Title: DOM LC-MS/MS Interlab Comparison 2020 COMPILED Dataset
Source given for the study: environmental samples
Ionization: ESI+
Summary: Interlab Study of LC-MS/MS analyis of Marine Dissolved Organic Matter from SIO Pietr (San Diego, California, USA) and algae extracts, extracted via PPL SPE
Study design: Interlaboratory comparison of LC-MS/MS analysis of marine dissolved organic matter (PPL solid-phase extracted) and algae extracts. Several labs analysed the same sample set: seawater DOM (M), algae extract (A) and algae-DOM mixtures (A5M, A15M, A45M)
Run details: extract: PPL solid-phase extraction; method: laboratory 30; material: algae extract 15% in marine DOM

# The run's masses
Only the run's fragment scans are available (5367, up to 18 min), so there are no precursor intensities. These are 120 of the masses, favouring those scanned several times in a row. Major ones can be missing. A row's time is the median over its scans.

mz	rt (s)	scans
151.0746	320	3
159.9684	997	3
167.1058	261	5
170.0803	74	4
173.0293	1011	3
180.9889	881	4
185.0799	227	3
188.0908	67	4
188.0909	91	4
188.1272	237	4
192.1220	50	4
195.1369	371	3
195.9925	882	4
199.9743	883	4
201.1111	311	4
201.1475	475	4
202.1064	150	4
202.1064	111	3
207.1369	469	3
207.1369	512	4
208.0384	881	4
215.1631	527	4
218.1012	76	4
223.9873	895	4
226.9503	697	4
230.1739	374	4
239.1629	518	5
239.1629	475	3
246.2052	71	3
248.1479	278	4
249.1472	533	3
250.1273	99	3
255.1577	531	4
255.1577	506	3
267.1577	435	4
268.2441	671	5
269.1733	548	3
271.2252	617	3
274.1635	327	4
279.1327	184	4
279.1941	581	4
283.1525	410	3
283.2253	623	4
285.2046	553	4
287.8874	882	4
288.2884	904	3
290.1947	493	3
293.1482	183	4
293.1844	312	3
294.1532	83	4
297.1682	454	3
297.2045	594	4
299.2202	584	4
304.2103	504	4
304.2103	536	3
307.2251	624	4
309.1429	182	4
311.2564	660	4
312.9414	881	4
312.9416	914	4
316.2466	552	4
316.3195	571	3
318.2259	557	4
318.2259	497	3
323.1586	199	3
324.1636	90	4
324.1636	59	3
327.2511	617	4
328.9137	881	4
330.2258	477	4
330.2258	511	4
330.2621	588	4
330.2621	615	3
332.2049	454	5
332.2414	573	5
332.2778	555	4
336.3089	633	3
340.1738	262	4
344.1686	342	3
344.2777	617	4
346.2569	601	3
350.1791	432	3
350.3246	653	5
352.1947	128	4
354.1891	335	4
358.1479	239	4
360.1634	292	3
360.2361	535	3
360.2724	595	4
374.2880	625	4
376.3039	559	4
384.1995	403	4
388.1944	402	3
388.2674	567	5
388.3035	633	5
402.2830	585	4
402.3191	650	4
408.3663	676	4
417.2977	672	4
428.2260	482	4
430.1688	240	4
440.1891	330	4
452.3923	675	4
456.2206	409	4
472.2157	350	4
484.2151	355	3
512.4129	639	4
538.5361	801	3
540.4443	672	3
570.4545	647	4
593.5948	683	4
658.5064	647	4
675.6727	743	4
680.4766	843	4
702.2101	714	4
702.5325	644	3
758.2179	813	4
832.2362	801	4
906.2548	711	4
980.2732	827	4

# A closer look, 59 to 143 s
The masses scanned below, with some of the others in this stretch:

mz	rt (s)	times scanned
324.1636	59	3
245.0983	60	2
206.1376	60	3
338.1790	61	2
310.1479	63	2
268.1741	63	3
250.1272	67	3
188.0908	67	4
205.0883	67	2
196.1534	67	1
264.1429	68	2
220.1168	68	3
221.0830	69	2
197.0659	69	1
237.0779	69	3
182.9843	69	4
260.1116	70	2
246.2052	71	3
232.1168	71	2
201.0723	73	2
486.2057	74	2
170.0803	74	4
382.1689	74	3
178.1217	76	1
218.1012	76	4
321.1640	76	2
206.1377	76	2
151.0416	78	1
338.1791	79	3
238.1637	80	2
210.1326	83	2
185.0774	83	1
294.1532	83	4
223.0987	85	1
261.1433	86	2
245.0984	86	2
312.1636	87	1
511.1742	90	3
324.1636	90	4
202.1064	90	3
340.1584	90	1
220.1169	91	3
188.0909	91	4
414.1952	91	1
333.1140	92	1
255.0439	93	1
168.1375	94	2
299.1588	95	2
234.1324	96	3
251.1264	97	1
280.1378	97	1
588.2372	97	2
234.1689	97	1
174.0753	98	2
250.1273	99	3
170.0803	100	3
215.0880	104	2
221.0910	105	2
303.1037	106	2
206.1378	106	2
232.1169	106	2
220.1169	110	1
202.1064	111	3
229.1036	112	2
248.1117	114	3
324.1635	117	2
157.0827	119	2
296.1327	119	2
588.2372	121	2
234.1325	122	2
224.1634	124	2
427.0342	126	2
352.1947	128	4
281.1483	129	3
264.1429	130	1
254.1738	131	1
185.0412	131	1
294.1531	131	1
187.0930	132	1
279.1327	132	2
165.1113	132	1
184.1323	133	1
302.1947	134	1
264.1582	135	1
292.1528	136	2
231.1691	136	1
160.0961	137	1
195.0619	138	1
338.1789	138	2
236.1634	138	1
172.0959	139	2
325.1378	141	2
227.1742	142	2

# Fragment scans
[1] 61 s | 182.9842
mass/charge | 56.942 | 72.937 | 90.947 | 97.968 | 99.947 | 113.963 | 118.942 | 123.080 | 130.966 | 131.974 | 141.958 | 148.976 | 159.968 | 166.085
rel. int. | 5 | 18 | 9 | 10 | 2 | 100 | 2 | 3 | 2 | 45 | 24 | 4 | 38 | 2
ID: Reads as inorganic or metal-containing ion.

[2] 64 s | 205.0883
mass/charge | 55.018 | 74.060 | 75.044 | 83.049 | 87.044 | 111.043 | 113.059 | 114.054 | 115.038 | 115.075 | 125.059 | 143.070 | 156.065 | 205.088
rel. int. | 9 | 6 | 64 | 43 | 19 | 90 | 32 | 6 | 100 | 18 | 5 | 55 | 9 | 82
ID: Best ion formula, uncertain: C9H17O3S+.
Chance of each structure for C9H17O3S [M]+: COC(=O)CCC(=O)CC[S+](C)C (in silico) (14%); not listed (86%)
Assigned peaks: 205.088 precursor; 143.070 C7H11O3+ loss of C2H6S; 125.059 C7H9O2+; 115.075 C6H11O2+ loss of C3H6OS; 115.038 C5H7O3+ loss of C4H10S; 113.059 C6H9O2+ loss of C3H8OS; 111.043 C6H7O2+; 87.044 C4H7O2+; 83.049 C5H7O+; 75.044 C3H7O2+; 55.018 C3H3O+

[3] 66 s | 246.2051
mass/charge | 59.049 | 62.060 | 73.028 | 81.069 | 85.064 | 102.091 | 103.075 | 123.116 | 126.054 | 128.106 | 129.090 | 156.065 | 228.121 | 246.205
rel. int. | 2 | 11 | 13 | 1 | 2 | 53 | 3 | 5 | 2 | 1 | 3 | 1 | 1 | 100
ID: Likely CC1(C)CC(OCCO)CC(C)(C)N1CCO (C13H27NO3, [M+H]+).
Chance of each structure for C13H27NO3 [M+H]+: CC1(C)CC(OCCO)CC(C)(C)N1CCO (72%); 1,3-bis(2-hydroxyethyl)-2,2,6,6-tetramethylpiperidin-4-ol, CC1(C)CC(O)C(CCO)C(C)(C)N1CCO (3%); not listed (25%)
Assigned peaks: 246.205 precursor; 129.090 C7H13O2+; 123.116 C9H15+; 103.075 C5H11O2+; 102.091 C5H12NO+; 73.028 C3H5O2+; 62.060 C2H8NO+

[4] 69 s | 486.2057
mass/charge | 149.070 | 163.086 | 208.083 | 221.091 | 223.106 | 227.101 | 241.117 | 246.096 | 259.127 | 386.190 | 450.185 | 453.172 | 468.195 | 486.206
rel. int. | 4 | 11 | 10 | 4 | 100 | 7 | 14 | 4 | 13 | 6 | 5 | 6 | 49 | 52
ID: Best ion formula, uncertain: C21H32N3O10+.
Assigned peaks: 486.206 precursor; 468.195 C21H30N3O9+ loss of H2O; 450.185 C21H28N3O8+ loss of 2 H2O; 386.190 C17H28N3O7+; 259.127 C11H19N2O5+; 246.096 C10H16NO6+; 241.117 C11H17N2O4+; 227.101 C10H15N2O4+; 223.106 C11H15N2O3+; 221.091 C11H13N2O3+; 208.083 C10H12N2O3+•; 163.086 C9H11N2O+; 149.070 C8H9N2O+

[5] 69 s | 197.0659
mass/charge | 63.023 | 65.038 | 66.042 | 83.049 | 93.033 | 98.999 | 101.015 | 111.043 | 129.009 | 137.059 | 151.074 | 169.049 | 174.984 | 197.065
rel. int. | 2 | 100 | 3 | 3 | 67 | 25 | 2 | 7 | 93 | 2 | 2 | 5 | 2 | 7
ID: No formula scored well. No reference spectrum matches.

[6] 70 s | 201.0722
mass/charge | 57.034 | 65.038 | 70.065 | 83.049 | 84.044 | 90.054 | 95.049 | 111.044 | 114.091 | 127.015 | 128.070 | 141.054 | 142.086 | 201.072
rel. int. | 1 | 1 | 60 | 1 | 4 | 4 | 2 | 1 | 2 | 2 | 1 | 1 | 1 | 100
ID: No formula scored well. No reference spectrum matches.

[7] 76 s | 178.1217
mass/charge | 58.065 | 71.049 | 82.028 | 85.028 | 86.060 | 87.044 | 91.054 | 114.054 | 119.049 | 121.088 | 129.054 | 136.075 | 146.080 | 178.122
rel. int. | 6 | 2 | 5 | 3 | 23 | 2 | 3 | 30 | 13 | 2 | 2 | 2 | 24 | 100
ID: C11H16NO+; most likely C11H15NO as [M+H]+. No structure assigned.

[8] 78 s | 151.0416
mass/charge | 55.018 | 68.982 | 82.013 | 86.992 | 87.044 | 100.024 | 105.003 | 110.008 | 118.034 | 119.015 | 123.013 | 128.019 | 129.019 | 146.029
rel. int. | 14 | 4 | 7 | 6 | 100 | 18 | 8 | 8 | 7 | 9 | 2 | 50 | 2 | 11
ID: C5H11O3S+; most likely C5H10O3S as [M+H]+. No structure assigned.
Assigned peaks: 119.015 C4H7O2S+ loss of CH4O; 87.044 C4H7O2+ loss of CH4OS; 55.018 C3H3O+

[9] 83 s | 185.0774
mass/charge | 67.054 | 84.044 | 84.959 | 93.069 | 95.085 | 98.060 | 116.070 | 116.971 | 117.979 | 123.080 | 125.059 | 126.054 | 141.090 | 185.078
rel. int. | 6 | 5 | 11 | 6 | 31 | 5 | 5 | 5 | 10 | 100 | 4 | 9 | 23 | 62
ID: Best ion formula, uncertain: C7H14NaO4+. The call may need more than this one scan.

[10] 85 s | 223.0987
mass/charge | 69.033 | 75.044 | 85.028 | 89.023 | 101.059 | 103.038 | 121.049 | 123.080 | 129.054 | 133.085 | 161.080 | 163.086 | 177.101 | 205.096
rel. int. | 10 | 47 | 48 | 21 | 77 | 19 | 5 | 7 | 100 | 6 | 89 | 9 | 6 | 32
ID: Ranked ion formulas (unconfirmed): C9H19O4S+, score 0.72. The first would be C9H18O4S as [M+H]+. If C9H19O4S+: assigned product ions: 161.080 C7H13O4+, 133.085 C6H13O3+, 129.054 C6H9O3+, 123.080 C8H11O+, 121.049 C4H9O4+, 103.038 C4H7O3+, 101.059 C5H9O2+, 89.023 C3H5O3+, 85.028 C4H5O2+, 75.044 C3H7O2+, 69.033 C4H5O+. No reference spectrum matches.

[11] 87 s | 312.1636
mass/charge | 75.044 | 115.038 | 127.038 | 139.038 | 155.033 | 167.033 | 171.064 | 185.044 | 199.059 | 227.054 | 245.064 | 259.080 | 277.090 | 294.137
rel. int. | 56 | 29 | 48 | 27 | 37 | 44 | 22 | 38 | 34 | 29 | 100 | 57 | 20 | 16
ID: Best ion formula, uncertain: C12H26NO8+. This ion alone may not settle the call.
Assigned peaks: 199.059 C9H11O5+; 171.064 C8H11O4+; 167.033 C8H7O4+; 155.033 C7H7O4+; 139.038 C7H7O3+; 127.038 C6H7O3+; 115.038 C5H7O3+; 75.044 C3H7O2+

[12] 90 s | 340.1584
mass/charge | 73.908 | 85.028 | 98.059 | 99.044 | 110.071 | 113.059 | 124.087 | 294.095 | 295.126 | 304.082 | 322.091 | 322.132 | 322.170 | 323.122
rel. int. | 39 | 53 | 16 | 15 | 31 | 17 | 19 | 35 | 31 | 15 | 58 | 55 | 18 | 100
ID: Low-mass fragments fit 124.087 C6H10N3+, 113.059 C6H9O2+, 110.071 C5H8N3+, 99.044 C5H7O2+, 98.059 C5H8NO+, 85.028 C4H5O2+. Commonly read as 110.071 (histidine immonium), though other structures fit. No formula scored well. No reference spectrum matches.

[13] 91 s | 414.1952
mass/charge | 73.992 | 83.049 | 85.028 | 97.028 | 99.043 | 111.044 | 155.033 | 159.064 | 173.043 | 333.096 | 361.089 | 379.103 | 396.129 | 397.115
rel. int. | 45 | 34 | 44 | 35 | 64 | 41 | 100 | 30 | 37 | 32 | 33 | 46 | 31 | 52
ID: Best ion formula, uncertain: C16H32NO11+. This ion alone may not settle the call.
Assigned peaks: 173.043 C7H9O5+; 159.064 C7H11O4+; 155.033 C7H7O4+; 111.044 C6H7O2+; 99.043 C5H7O2+; 97.028 C5H5O2+; 85.028 C4H5O2+; 83.049 C5H7O+

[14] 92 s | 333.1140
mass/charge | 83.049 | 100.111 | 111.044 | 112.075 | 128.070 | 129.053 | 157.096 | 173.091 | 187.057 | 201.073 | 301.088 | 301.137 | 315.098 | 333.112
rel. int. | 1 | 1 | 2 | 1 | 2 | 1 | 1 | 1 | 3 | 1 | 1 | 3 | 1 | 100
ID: C12H22NaO9+; most likely C12H22O9 as [M+Na]+. No structure assigned.

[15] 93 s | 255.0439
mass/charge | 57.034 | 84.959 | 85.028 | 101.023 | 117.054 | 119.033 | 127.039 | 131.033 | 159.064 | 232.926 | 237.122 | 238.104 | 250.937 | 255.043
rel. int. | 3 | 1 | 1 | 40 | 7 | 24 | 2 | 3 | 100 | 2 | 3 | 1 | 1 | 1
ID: Low-mass fragments fit 101.023 C4H5O3+. Ranked ion formulas (unconfirmed): C8H16O5PS+, score 0.17. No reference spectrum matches.

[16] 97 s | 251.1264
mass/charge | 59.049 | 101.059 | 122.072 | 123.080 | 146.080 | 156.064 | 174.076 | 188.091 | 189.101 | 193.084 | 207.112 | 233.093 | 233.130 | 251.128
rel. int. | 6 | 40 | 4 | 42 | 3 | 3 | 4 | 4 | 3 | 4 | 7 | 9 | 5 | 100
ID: Ranked ion formulas (unconfirmed): C14H19O4+, score 0.86. The first would be C14H18O4 as [M+H]+. If C14H19O4+: assigned product ions: 193.084 C11H13O3+, 123.080 C8H11O+, 101.059 C5H9O2+, 59.049 C3H7O+. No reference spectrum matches.

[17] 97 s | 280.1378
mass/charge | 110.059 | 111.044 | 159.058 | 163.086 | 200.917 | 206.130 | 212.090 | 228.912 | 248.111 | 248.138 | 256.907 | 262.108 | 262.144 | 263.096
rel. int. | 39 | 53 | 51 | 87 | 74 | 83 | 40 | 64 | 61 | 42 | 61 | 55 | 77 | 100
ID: Ion formula C11H22NO7+; adduct and structure open. This scan alone may not settle the call.

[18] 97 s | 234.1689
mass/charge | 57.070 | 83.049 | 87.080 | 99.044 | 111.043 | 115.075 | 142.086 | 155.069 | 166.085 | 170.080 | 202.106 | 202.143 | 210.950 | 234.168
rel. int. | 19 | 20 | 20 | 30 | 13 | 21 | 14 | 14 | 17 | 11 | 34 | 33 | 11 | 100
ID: Best ion formula, uncertain: C11H24NO4+.
Assigned peaks: 234.168 precursor; 202.143 C10H20NO3+ loss of CH4O; 115.075 C6H11O2+; 111.043 C6H7O2+; 99.044 C5H7O2+; 87.080 C5H11O+; 83.049 C5H7O+; 57.070 C4H9+

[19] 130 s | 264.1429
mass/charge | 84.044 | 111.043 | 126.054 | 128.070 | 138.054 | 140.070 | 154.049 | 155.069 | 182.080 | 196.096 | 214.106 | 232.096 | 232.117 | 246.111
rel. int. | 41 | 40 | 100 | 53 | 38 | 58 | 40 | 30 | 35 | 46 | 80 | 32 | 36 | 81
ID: Best ion formula, uncertain: C11H22NO6+.
Assigned peaks: 232.117 C10H18NO5+ loss of CH4O; 214.106 C10H16NO4+; 196.096 C10H14NO3+; 182.080 C9H12NO3+; 155.069 C8H11O3+; 140.070 C7H10NO2+; 138.054 C7H8NO2+; 128.070 C6H10NO2+; 126.054 C6H8NO2+; 111.043 C6H7O2+; 84.044 C4H6NO+

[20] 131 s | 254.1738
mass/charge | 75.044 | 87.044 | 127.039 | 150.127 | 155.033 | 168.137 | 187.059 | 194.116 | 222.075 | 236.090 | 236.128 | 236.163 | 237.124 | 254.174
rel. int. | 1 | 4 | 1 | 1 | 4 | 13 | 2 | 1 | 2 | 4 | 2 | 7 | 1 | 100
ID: Best ion formula, uncertain: C14H24NO3+.
Assigned peaks: 254.174 precursor; 236.163 C14H22NO2+ loss of H2O; 194.116 C11H16NO2+ loss of C3H8O; 168.137 C10H18NO+ loss of C4H6O2; 150.127 C10H16N+; 127.039 C6H7O3+; 87.044 C4H7O2+; 75.044 C3H7O2+

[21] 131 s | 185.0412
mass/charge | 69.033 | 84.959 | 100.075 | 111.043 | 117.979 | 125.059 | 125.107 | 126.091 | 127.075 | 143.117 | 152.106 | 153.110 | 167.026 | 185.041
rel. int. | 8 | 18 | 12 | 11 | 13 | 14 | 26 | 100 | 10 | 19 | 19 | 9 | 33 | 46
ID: Best ion formula, uncertain: C6H10NaO5+. Much of the strong signal is not assigned to this ion.

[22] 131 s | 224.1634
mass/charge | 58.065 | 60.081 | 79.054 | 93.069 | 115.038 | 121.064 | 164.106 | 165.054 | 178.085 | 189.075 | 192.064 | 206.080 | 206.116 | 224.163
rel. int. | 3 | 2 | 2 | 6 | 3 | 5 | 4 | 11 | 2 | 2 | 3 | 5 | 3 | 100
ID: Ion formula C13H22NO2+; adduct and structure open. This ion alone may not settle the call.

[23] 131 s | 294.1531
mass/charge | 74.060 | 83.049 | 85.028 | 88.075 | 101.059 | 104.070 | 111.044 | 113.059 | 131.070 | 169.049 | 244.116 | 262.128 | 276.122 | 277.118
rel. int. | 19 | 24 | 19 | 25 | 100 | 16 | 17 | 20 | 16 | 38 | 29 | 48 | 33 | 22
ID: Best ion formula, uncertain: C12H24NO7+.
Assigned peaks: 244.116 C11H18NO5+; 131.070 C6H11O3+; 113.059 C6H9O2+; 111.044 C6H7O2+; 104.070 C4H10NO2+; 101.059 C5H9O2+; 88.075 C4H10NO+; 85.028 C4H5O2+; 83.049 C5H7O+; 74.060 C3H8NO+

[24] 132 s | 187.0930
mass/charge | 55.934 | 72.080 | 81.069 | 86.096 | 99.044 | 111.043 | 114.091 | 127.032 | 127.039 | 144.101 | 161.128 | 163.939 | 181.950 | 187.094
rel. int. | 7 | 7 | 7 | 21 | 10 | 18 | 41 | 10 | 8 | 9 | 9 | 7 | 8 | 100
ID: Low-mass fragments fit 114.091 C6H12NO+, 111.043 C6H7O2+. No formula scored well. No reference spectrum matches.

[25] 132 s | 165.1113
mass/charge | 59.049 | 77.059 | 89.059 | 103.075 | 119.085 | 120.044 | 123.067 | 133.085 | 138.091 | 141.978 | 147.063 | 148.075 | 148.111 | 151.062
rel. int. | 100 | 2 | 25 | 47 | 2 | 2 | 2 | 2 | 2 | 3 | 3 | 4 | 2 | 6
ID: Likely Triethylene glycol monomethyl ether, COCCOCCOCCO (C7H16O4, [M+H]+). Likely class: Organooxygen compounds.
Chance of each structure for C7H16O4 [M+H]+: Triethylene glycol monomethyl ether, COCCOCCOCCO (74%); not listed (26%)
Assigned peaks: 103.075 C5H11O2+ loss of C2H6O2; 89.059 C4H9O2+ loss of C3H8O2; 59.049 C3H7O+

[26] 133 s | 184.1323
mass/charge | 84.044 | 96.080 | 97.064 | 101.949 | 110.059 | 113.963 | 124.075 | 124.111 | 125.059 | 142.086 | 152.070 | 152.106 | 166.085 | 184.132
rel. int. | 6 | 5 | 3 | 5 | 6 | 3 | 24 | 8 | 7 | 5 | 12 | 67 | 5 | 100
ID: C10H18NO2+; most likely C10H17NO2 as [M+H]+. No structure assigned.
Assigned peaks: 184.132 precursor; 152.106 C9H14NO+ loss of CH4O; 142.086 C7H12NO2+ loss of C3H6; 125.059 C7H9O2+ loss of C3H9N; 124.111 C8H14N+ loss of C2H4O2; 124.075 C7H10NO+ loss of C3H8O; 110.059 C6H8NO+ loss of C4H10O; 97.064 C6H9O+ loss of C4H9NO; 96.080 C6H10N+ loss of C4H8O2; 84.044 C4H6NO+

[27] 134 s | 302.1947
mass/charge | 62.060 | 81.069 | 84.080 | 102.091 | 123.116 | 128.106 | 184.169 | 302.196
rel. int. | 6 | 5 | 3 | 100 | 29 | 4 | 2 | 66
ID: Tentatively CC1(C)CC(OC(=O)CCC(=O)O)CC(C)(C)N1CCO (C15H27NO5, [M+H]+).
Chance of each structure for C15H27NO5 [M+H]+: CC1(C)CC(OC(=O)CCC(=O)O)CC(C)(C)N1CCO (66%); CC1(C)CC(O)CC(C)(C)N1CCOC(=O)CCC(=O)O (5%); CCON1C(C)(C)CC(OC(=O)CCC(=O)O)CC1(C)C (4%); CC(O)N1C(C)(C)CC(OC(=O)CCC(=O)O)CC1(C)C (3%); not listed (22%)
Assigned peaks: 302.196 precursor; 123.116 C9H15+; 102.091 C5H12NO+; 81.069 C6H9+; 62.060 C2H8NO+

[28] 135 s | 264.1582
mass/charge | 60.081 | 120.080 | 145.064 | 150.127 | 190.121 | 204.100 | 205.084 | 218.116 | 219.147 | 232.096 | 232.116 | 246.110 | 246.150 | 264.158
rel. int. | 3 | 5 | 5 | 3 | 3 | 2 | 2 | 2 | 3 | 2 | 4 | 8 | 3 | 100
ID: Best ion formula, uncertain: C15H22NO3+.
Assigned peaks: 264.158 precursor; 218.116 C13H16NO2+ loss of C2H6O; 205.084 C12H13O3+ loss of C3H9N; 204.100 C12H14NO2+ loss of C3H8O; 190.121 C12H16NO+ loss of C3H6O2; 150.127 C10H16N+; 145.064 C10H9O+; 120.080 C8H10N+; 60.081 C3H10N+

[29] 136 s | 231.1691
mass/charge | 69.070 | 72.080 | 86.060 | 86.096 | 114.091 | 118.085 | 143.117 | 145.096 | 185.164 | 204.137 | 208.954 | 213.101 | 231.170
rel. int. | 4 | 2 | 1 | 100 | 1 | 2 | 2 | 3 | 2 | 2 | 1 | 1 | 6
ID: [M+H]+ of C11H22N2O3; a weak lead is H-Ile-Val-OH, CCC(C)C(N)C(=O)NC(C(=O)O)C(C)C or something close to it. Likely class: Carboxylic acids and derivatives.
Chance of each structure for C11H22N2O3 [M+H]+: H-Ile-Val-OH, CCC(C)C(N)C(=O)NC(C(=O)O)C(C)C (41%); Leucylvaline, CC(C)CC(N)C(=O)NC(C(=O)O)C(C)C (6%); not listed (53%)
Assigned peaks: 231.170 precursor; 86.096 C5H12N+

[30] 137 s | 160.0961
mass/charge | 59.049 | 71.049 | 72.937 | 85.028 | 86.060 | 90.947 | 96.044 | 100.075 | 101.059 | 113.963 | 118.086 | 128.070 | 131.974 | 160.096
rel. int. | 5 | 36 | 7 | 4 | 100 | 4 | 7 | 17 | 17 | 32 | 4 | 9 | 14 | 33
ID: C7H14NO3+; most likely C7H13NO3 as [M+H]+. No structure assigned.
Assigned peaks: 160.096 precursor; 128.070 C6H10NO2+ loss of CH4O; 118.086 C5H12NO2+ loss of C2H2O; 101.059 C5H9O2+ loss of C2H5NO; 100.075 C5H10NO+ loss of C2H4O2; 96.044 C5H6NO+; 86.060 C4H8NO+ loss of C3H6O2; 71.049 C4H7O+ loss of C3H7NO2; 59.049 C3H7O+

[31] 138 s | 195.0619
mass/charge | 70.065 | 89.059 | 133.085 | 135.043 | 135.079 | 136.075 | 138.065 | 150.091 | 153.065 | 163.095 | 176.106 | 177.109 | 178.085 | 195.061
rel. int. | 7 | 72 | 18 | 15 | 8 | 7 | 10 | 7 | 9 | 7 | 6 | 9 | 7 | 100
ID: C8H12NaO4+; most likely C8H12O4 as [M+Na]+. No structure assigned. This scan alone may not settle the call.
Assigned peaks: 195.061 precursor; 135.043 C8H7O2+; 89.059 C4H9O2+

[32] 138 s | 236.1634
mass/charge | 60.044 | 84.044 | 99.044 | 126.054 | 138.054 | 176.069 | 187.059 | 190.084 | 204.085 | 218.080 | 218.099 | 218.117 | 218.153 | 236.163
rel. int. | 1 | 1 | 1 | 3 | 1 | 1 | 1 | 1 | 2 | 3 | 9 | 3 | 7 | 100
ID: Best ion formula, uncertain: C14H22NO2+.

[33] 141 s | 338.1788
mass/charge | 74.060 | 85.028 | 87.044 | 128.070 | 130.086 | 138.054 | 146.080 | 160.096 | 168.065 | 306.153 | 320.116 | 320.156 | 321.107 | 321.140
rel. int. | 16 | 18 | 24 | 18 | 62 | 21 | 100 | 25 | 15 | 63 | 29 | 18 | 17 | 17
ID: C14H28NO8+; most likely C14H27NO8 as [M+H]+. No structure assigned. Likely class: Organooxygen compounds.
Assigned peaks: 306.153 C13H24NO7+ loss of CH4O; 168.065 C8H10NO3+; 160.096 C7H14NO3+; 146.080 C6H12NO3+; 138.054 C7H8NO2+; 130.086 C6H12NO2+; 128.070 C6H10NO2+; 87.044 C4H7O2+; 85.028 C4H5O2+; 74.060 C3H8NO+

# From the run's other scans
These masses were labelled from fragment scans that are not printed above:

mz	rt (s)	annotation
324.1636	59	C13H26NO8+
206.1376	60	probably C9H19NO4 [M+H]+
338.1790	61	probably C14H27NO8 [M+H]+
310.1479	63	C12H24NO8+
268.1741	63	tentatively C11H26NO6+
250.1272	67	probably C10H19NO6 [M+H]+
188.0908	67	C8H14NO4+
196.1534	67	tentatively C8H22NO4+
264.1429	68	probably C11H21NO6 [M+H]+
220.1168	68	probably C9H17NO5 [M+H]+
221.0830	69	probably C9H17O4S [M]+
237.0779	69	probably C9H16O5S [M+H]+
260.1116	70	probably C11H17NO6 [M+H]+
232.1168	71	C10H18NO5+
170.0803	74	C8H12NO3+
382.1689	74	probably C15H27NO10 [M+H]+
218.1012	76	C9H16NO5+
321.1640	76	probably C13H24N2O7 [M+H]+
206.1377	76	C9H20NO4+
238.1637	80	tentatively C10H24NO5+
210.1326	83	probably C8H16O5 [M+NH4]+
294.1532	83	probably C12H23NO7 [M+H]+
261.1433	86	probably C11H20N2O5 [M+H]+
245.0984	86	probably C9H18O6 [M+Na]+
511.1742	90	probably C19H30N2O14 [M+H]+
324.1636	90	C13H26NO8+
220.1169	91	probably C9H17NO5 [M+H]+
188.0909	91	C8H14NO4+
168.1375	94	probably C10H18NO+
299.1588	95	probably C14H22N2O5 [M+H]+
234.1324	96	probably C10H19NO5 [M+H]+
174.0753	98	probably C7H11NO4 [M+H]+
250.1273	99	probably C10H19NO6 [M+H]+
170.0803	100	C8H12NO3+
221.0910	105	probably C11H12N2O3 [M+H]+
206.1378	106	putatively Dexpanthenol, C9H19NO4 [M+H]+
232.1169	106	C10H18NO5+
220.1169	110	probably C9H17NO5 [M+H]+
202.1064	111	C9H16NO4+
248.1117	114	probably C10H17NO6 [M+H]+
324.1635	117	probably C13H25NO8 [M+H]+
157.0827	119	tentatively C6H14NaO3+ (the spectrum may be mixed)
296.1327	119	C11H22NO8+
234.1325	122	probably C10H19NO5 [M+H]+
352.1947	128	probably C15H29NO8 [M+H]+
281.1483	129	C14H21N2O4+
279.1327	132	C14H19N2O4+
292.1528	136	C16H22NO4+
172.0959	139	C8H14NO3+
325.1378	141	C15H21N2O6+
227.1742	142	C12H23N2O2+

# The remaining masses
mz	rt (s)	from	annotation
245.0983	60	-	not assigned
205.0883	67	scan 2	tentatively C9H17O3S+
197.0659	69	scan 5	not assigned
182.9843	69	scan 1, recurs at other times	probably an inorganic or metal-containing ion (perhaps background, or a peak's tail)
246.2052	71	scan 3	likely CC1(C)CC(OCCO)CC(C)(C)N1CCO, C13H27NO3 [M+H]+, usually a lab contaminant
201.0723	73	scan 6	not assigned
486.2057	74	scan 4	tentatively C21H32N3O10+
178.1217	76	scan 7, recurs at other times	probably C11H15NO [M+H]+ (perhaps background, or a peak's tail)
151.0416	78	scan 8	probably C5H10O3S [M+H]+
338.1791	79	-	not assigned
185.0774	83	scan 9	tentatively C7H14NaO4+
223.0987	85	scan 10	not assigned
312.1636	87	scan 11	tentatively C12H26NO8+
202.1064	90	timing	probably [M+H-H2O]+ of the molecule that gives 220.1169 (C9H17NO5)
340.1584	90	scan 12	not assigned
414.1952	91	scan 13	tentatively C16H32NO11+
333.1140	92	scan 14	probably C12H22O9 [M+Na]+
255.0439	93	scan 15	not assigned
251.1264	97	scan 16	not assigned
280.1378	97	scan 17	probably C11H22NO7+
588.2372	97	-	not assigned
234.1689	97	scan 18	tentatively C11H24NO4+
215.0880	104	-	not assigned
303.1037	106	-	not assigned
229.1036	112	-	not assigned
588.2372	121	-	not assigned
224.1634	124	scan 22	probably C13H22NO2+
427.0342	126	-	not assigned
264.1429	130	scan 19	tentatively C11H22NO6+
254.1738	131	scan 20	tentatively C14H24NO3+
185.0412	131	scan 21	tentatively C6H10NaO5+ (the spectrum may be mixed)
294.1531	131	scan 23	tentatively C12H24NO7+
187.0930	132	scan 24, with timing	probably [M+Na]+ of the molecule that gives 165.1113 (likely Triethylene glycol monomethyl ether), usually a lab contaminant
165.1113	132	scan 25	likely Triethylene glycol monomethyl ether, C7H16O4 [M+H]+, usually a lab contaminant
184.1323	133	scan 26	probably C10H17NO2 [M+H]+
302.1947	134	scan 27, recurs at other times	tentatively CC1(C)CC(OC(=O)CCC(=O)O)CC(C)(C)N1CCO, C15H27NO5 [M+H]+, usually a lab contaminant (perhaps background, or a peak's tail)
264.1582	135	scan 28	tentatively C15H22NO3+
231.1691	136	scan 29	tentatively H-Ile-Val-OH or an isomer, C11H22N2O3 [M+H]+
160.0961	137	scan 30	probably C7H13NO3 [M+H]+
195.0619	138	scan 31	probably C8H12O4 [M+Na]+
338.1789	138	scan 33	probably C14H27NO8 [M+H]+
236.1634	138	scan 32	tentatively C14H22NO2+

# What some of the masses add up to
- At 91 s, 2 masses probably come from one molecule, C9H17NO5: 220.1169 [M+H]+ and 202.1064 [M+H-H2O]+.
- At 132 s, 2 masses probably come from one molecule, likely Triethylene glycol monomethyl ether (C7H16O4), usually a lab contaminant: 165.1113 [M+H]+ and 187.0930 [M+Na]+.